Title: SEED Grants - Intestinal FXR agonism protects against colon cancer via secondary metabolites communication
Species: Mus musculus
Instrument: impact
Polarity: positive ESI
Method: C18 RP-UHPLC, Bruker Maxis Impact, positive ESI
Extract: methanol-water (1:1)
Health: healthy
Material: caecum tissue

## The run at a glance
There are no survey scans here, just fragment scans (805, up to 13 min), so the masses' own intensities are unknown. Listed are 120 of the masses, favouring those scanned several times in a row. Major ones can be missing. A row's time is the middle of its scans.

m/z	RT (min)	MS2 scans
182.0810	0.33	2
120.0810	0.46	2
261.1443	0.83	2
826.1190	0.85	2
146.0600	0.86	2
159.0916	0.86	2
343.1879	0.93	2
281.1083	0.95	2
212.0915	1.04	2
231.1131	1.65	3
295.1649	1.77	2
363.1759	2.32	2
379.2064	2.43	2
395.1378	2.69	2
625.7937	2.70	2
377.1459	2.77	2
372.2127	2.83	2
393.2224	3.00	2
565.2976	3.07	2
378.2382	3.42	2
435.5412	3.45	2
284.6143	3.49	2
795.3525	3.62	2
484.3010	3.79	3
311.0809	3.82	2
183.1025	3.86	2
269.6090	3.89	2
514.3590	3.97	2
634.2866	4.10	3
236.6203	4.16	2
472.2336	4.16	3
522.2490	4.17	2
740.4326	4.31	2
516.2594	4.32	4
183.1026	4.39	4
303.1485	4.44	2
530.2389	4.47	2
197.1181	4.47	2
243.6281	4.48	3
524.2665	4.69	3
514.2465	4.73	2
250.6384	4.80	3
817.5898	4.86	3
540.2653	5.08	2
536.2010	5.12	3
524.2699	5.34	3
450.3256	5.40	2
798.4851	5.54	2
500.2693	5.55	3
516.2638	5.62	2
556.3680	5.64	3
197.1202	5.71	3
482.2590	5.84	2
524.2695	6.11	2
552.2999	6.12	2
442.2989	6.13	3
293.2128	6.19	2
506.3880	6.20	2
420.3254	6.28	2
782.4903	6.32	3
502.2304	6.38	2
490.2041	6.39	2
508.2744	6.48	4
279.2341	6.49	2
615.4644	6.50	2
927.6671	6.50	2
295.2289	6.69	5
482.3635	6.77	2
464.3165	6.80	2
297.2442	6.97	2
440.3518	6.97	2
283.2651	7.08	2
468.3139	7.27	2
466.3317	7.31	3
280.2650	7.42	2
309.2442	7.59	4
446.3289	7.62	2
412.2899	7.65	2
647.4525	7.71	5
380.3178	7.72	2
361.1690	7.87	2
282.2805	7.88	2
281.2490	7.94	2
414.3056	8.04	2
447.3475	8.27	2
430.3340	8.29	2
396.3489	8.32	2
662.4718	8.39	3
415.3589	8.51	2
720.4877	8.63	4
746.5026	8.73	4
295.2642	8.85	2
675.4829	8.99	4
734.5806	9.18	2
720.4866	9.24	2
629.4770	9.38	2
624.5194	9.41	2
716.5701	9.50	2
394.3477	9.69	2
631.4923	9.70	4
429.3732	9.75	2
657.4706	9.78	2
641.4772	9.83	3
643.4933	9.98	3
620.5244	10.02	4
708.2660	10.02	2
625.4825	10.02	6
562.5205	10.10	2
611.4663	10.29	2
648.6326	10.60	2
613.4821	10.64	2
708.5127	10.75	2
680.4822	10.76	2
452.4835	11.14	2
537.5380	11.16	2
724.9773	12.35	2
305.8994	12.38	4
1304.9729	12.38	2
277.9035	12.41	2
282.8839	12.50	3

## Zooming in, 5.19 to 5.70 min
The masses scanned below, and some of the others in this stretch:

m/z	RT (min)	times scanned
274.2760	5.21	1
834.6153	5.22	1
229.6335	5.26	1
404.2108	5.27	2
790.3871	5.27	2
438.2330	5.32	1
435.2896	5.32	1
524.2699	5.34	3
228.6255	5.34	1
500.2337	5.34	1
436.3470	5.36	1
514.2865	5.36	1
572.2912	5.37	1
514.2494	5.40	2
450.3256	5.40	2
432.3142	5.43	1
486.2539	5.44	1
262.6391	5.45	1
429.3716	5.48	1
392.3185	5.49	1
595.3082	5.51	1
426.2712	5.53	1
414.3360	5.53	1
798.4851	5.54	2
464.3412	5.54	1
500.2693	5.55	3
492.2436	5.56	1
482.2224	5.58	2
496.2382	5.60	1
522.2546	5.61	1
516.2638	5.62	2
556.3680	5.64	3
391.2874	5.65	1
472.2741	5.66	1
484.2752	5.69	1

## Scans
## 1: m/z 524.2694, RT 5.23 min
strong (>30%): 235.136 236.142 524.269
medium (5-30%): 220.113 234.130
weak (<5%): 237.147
Ion formula probably C30H38NO7+. This scan alone may not settle the call.
Fragment ions: 220.113 = C16H14N+ | 234.130 = C17H16N+ | 235.136 = C14H19O3+ | 524.269 = C30H38NO7+ precursor

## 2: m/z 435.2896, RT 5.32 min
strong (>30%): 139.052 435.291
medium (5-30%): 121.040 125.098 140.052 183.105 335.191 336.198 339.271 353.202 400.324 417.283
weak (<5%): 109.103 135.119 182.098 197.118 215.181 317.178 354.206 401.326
Ion formula probably C24H39N2O5+. This scan alone may not settle the call.
Fragment ions: 109.103 = C8H13+ | 121.040 = C6H5N2O+ | 125.098 = C8H13O+ | 139.052 = C6H7N2O2+ | 182.098 = C13H12N+ | 197.118 = C11H17O3+ | 215.181 = C16H23+ | 317.178 = C19H25O4+ (C5H14N2O lost) | 435.291 = C24H39N2O5+ precursor

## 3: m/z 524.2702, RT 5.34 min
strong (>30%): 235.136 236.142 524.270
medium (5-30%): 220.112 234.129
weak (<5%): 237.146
Ion formula probably C30H38NO7+. This scan alone may not settle the call.
Fragment ions: 220.112 = C16H14N+ | 234.129 = C17H16N+ | 235.136 = C14H19O3+ | 524.270 = C30H38NO7+ precursor

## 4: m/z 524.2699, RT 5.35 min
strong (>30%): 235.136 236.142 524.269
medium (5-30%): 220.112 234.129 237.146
Ion formula probably C30H38NO7+. This scan alone may not settle the call.
Fragment ions: 220.112 = C16H14N+ | 234.129 = C17H16N+ | 235.136 = C14H19O3+ | 524.269 = C30H38NO7+ precursor
Chance of each structure for C30H37NO7 [M+H]+: COC1=CCC2(C)C3(C)c4[nH]c5ccccc5c4CC3CCC2(O)C12CC(=O)C(O)(C(C)(C)OC(C)=O)O2 (0.25) | other (0.75)

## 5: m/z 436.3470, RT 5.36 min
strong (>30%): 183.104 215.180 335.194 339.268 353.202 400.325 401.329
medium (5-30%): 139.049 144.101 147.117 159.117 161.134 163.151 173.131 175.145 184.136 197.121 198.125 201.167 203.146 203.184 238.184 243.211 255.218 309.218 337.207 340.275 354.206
Ion formula probably C26H46NO4+.

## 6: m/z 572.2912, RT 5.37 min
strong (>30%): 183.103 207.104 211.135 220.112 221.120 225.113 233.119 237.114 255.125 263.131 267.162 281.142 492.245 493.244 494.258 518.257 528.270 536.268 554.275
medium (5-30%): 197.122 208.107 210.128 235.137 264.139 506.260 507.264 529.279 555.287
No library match. Candidate ion formulas, none certain: C31H42NO9+, score 0.12. Precursor loses 2 H2O to 536.268, 3 H2O to 518.257.

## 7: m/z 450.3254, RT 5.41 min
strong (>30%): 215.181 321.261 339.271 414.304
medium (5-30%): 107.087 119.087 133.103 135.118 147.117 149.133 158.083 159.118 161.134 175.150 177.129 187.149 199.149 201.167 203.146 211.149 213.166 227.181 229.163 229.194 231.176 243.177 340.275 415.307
[M+H]+ of C26H43NO5, probably Glycoursodeoxycholic acid, CC(CCC(=O)NCC(=O)O)C1CCC2C3C(O)CC4CC(O)CCC4(C)C3CCC12C. Class: Steroids and steroid derivatives.
Fragment ions: 107.087 = C8H11+ | 119.087 = C9H11+ | 133.103 = C10H13+ | 135.118 = C10H15+ | 147.117 = C11H15+ | 149.133 = C11H17+ | 158.083 = C7H12NO3+ | 159.118 = C12H15+ | 161.134 = C12H17+ | 175.150 = C13H19+ | 177.129 = C12H17O+ | 187.149 = C14H19+ | 199.149 = C15H19+ | 201.167 = C15H21+ | 203.146 = C14H19O+ | 211.149 = C16H19+ | 213.166 = C16H21+ | 215.181 = C16H23+ | 227.181 = C17H23+ | 229.194 = C17H25+ | 231.176 = C16H23O+ | 243.177 = C17H23O+ | 321.261 = C24H33+ | 339.271 = C24H35O+ | 414.304 = C26H40NO3+ (2 H2O lost)
Chance of each structure for C26H43NO5 [M+H]+: Glycoursodeoxycholic acid, CC(CCC(=O)NCC(=O)O)C1CCC2C3C(O)CC4CC(O)CCC4(C)C3CCC12C (0.81) | glycodeoxycholic acid, CC(CCC(=O)NCC(=O)O)C1CCC2C3CCC4CC(O)CCC4(C)C3CC(O)C12C (0.03) | other (0.16)

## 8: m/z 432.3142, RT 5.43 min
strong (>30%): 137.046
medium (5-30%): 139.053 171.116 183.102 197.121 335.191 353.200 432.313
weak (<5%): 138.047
Ion formula probably C26H42NO4+.
Fragment ions: 171.116 = C13H15+ | 183.102 = C10H15O3+ | 432.313 = C26H42NO4+ precursor

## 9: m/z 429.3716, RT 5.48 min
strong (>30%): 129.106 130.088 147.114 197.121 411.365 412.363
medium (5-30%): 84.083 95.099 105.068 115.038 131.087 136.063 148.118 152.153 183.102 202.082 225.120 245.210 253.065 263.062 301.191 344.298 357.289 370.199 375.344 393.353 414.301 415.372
Ion formula probably C24H49N2O4+.

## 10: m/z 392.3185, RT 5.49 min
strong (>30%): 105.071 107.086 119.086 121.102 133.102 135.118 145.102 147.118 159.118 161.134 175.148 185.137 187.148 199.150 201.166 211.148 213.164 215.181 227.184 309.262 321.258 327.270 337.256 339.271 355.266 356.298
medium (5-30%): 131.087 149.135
Tentatively CC(CCC(N)=O)C1CCC2C3CCC4CC(O)CCC4(C)C3CC(O)C12C or a related isomer (C24H41NO3, [M+H]+). This scan alone may not settle the call.
Fragment ions: 105.071 = C8H9+ | 107.086 = C8H11+ | 119.086 = C9H11+ | 121.102 = C9H13+ | 131.087 = C10H11+ | 133.102 = C10H13+ | 135.118 = C10H15+ | 145.102 = C11H13+ | 147.118 = C11H15+ | 149.135 = C11H17+ | 159.118 = C12H15+ | 161.134 = C12H17+ | 175.148 = C13H19+ | 187.148 = C14H19+ | 199.150 = C15H19+ | 201.166 = C15H21+ (C9H21NO3 lost) | 211.148 = C16H19+ | 213.164 = C16H21+ | 215.181 = C16H23+ (C8H19NO3 lost) | 309.262 = C23H33+ | 321.258 = C24H33+ | 327.270 = C23H35O+ | 339.271 = C24H35O+ (2 H2O + NH3 lost) | 356.298 = C24H38NO+ (2 H2O lost)
Chance of each structure for C24H41NO3 [M+H]+: CC(CCC(N)=O)C1CCC2C3CCC4CC(O)CCC4(C)C3CC(O)C12C (0.31) | CC(CCC(N)=O)C1CCC2C3C(O)CC4CC(O)CCC4(C)C3CCC12C (0.09) | other (0.60)

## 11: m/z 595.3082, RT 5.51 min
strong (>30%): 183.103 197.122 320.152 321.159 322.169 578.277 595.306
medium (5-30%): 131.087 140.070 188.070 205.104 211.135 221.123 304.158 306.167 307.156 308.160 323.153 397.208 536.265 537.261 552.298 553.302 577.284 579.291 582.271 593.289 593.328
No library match. Formula: undetermined. Precursor loses NH3 to 578.277, C2H2O to 553.302. Fragments with one fitting formula: 131.087 C10H11+.

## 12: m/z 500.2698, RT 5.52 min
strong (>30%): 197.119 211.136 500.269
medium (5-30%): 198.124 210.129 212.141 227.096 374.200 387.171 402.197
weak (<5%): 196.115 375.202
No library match. Candidate ion formulas, none certain: C25H42NO7S+, score 0.42; C28H38NO7+, score 0.11.

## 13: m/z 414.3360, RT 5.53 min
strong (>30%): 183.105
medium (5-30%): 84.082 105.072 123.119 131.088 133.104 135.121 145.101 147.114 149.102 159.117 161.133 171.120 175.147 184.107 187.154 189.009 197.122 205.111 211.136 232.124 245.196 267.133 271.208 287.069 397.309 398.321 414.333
C22H44N3O4+; most likely C22H43N3O4 as [M+H]+. No structure assigned. This scan alone may not settle the call.
Fragment ions: 84.082 = C5H10N+ | 145.101 = C11H13+ | 147.114 = C6H15N2O2+ | 159.117 = C12H15+ | 161.133 = C12H17+ | 175.147 = C13H19+ | 211.136 = C12H19O3+ | 271.208 = C19H27O+ | 397.309 = C22H41N2O4+ (NH3 lost) | 414.333 = C22H44N3O4+ precursor
Chance of each structure for C22H43N3O4 [M+H]+: CCCCCCCCCCCCCC(=O)NCCCCC(NC(=O)CN)C(=O)O (in silico) (0.07) | CCCCCCCCCCCCCC(=O)NCC(=O)NC(CCCCN)C(=O)O (in silico) (0.05) | other (0.88)

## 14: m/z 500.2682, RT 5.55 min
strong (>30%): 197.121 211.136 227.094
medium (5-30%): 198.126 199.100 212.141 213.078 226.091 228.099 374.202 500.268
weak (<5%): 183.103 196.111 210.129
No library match. Candidate ion formulas, none certain: C28H38NO7+, score 0.70; C25H42NO7S+, score 0.29. Under C28H38NO7+: assigned product ions: 374.202 C21H28NO5+, 227.094 C11H15O5+, 226.091 C7H16NO7+, 213.078 C10H13O5+, 211.136 C12H19O3+, 210.129 C15H16N+, 199.100 C10H15O4+, 196.111 C14H14N+, 183.103 C10H15O3+.

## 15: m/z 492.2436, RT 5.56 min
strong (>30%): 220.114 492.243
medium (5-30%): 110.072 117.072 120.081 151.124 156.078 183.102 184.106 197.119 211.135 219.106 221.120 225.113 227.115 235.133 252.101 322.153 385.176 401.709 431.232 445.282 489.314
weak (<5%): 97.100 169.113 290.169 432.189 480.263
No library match. Formula: undetermined. Fragments with one fitting formula: 151.124 C9H15N2+, 97.100 C7H13+.

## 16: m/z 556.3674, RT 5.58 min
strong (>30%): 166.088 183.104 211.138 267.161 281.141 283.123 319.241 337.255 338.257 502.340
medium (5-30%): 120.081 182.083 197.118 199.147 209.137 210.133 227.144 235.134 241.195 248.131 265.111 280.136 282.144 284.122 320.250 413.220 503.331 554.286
[M+H]+ of C33H49NO6; probably Phe-CA, CC(CCC(=O)NC(Cc1ccccc1)C(=O)O)C1CCC2C3C(O)CC4CC(O)CCC4(C)C3CC(O)C12C or a near isomer. Class: Steroids and steroid derivatives.
Fragment ions: 120.081 = C8H10N+ | 166.088 = C9H12NO2+ | 182.083 = C9H12NO3+ | 183.104 = C10H15O3+ | 197.118 = C11H17O3+ | 209.137 = C9H21O5+ | 227.144 = C16H19O+ | 235.134 = C14H19O3+ | 241.195 = C18H25+ | 248.131 = C14H18NO3+ | 265.111 = C14H17O5+ | 267.161 = C15H23O4+ | 280.136 = C18H18NO2+ | 281.141 = C15H21O5+ | 319.241 = C24H31+ | 337.255 = C24H33O+ | 338.257 = C16H36NO6+
Chance of each structure for C33H49NO6 [M+H]+: Phe-CA, CC(CCC(=O)NC(Cc1ccccc1)C(=O)O)C1CCC2C3C(O)CC4CC(O)CCC4(C)C3CC(O)C12C (0.16) | other (0.84)

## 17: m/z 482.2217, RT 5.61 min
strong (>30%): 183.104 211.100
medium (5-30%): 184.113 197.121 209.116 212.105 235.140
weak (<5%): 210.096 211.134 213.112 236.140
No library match. Candidate ion formulas, none certain: C27H32NO7+, score 0.19; C24H36NO7S+, score 0.09.

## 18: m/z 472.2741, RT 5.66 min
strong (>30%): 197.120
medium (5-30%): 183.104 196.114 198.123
Ion formula probably C27H38NO6+. This scan alone may not settle the call.
Fragment ions: 183.104 = C10H15O3+ | 196.114 = C14H14N+ | 197.120 = C11H17O3+
Chance of each structure for C27H34O6 [M+NH4]+: C=C1CCC2C(C)(CO)C(O)CCC2(C)C1CC=C1C(=O)OCC1OC(=O)c1ccccc1 (0.17) | other (0.83)

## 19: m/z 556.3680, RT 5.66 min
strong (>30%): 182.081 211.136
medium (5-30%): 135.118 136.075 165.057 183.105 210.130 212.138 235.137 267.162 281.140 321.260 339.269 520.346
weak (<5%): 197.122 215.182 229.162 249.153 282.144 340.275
[M+H]+ of C33H49NO6; best candidate, uncertain: Tyr-DCA, CC(CCC(=O)NC(Cc1ccc(O)cc1)C(=O)O)C1CCC2C3CCC4CC(O)CCC4(C)C3CC(O)C12C. Class: Steroids and steroid derivatives.
Fragment ions: 135.118 = C10H15+ | 136.075 = C8H10NO+ | 165.057 = C9H9O3+ | 182.081 = C9H12NO3+ | 210.130 = C15H16N+ | 211.136 = C12H19O3+ | 215.182 = C16H23+ | 229.162 = C16H21O+ | 267.162 = C15H23O4+ | 281.140 = C15H21O5+ | 321.260 = C24H33+ | 339.269 = C24H35O+ | 520.346 = C33H46NO4+ (2 H2O lost)
Chance of each structure for C33H49NO6 [M+H]+: Tyr-DCA, CC(CCC(=O)NC(Cc1ccc(O)cc1)C(=O)O)C1CCC2C3CCC4CC(O)CCC4(C)C3CC(O)C12C (0.54) | other (0.46)

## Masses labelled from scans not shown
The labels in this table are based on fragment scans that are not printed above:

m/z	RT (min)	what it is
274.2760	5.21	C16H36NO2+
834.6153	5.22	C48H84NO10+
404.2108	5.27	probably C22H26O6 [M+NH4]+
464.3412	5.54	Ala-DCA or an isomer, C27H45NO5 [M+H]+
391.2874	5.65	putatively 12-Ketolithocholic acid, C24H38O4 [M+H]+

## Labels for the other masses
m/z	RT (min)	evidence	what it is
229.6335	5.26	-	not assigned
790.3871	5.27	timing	probably [2M+NH4]+ of the molecule that gives 404.2108 (C22H26O6)
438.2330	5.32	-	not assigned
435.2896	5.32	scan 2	tentatively C24H39N2O5+
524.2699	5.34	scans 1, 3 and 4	tentatively C30H38NO7+
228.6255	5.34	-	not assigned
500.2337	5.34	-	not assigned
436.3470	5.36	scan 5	tentatively C26H46NO4+
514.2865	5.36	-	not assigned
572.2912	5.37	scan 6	not assigned
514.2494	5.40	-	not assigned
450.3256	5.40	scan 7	likely Glycoursodeoxycholic acid, C26H43NO5 [M+H]+
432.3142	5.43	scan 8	tentatively C26H42NO4+
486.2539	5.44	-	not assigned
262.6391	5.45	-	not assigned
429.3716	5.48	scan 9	tentatively C24H49N2O4+
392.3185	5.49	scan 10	tentatively CC(CCC(N)=O)C1CCC2C3CCC4CC(O)CCC4(C)C3CC(O)C12C or an isomer, C24H41NO3 [M+H]+
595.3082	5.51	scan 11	not assigned
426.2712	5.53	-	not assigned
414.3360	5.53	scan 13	probably C22H43N3O4 [M+H]+
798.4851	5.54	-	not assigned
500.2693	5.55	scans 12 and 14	not assigned
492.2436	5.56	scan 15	not assigned
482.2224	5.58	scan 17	not assigned
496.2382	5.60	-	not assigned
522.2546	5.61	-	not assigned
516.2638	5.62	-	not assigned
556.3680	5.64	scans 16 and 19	likely Phe-CA or an isomer, C33H49NO6 [M+H]+
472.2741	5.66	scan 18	tentatively C27H38NO6+
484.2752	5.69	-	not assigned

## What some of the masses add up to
- At 5.27 min, 2 masses probably come from one molecule, C22H26O6: 404.2108 [M+NH4]+ and 790.3871 [2M+NH4]+.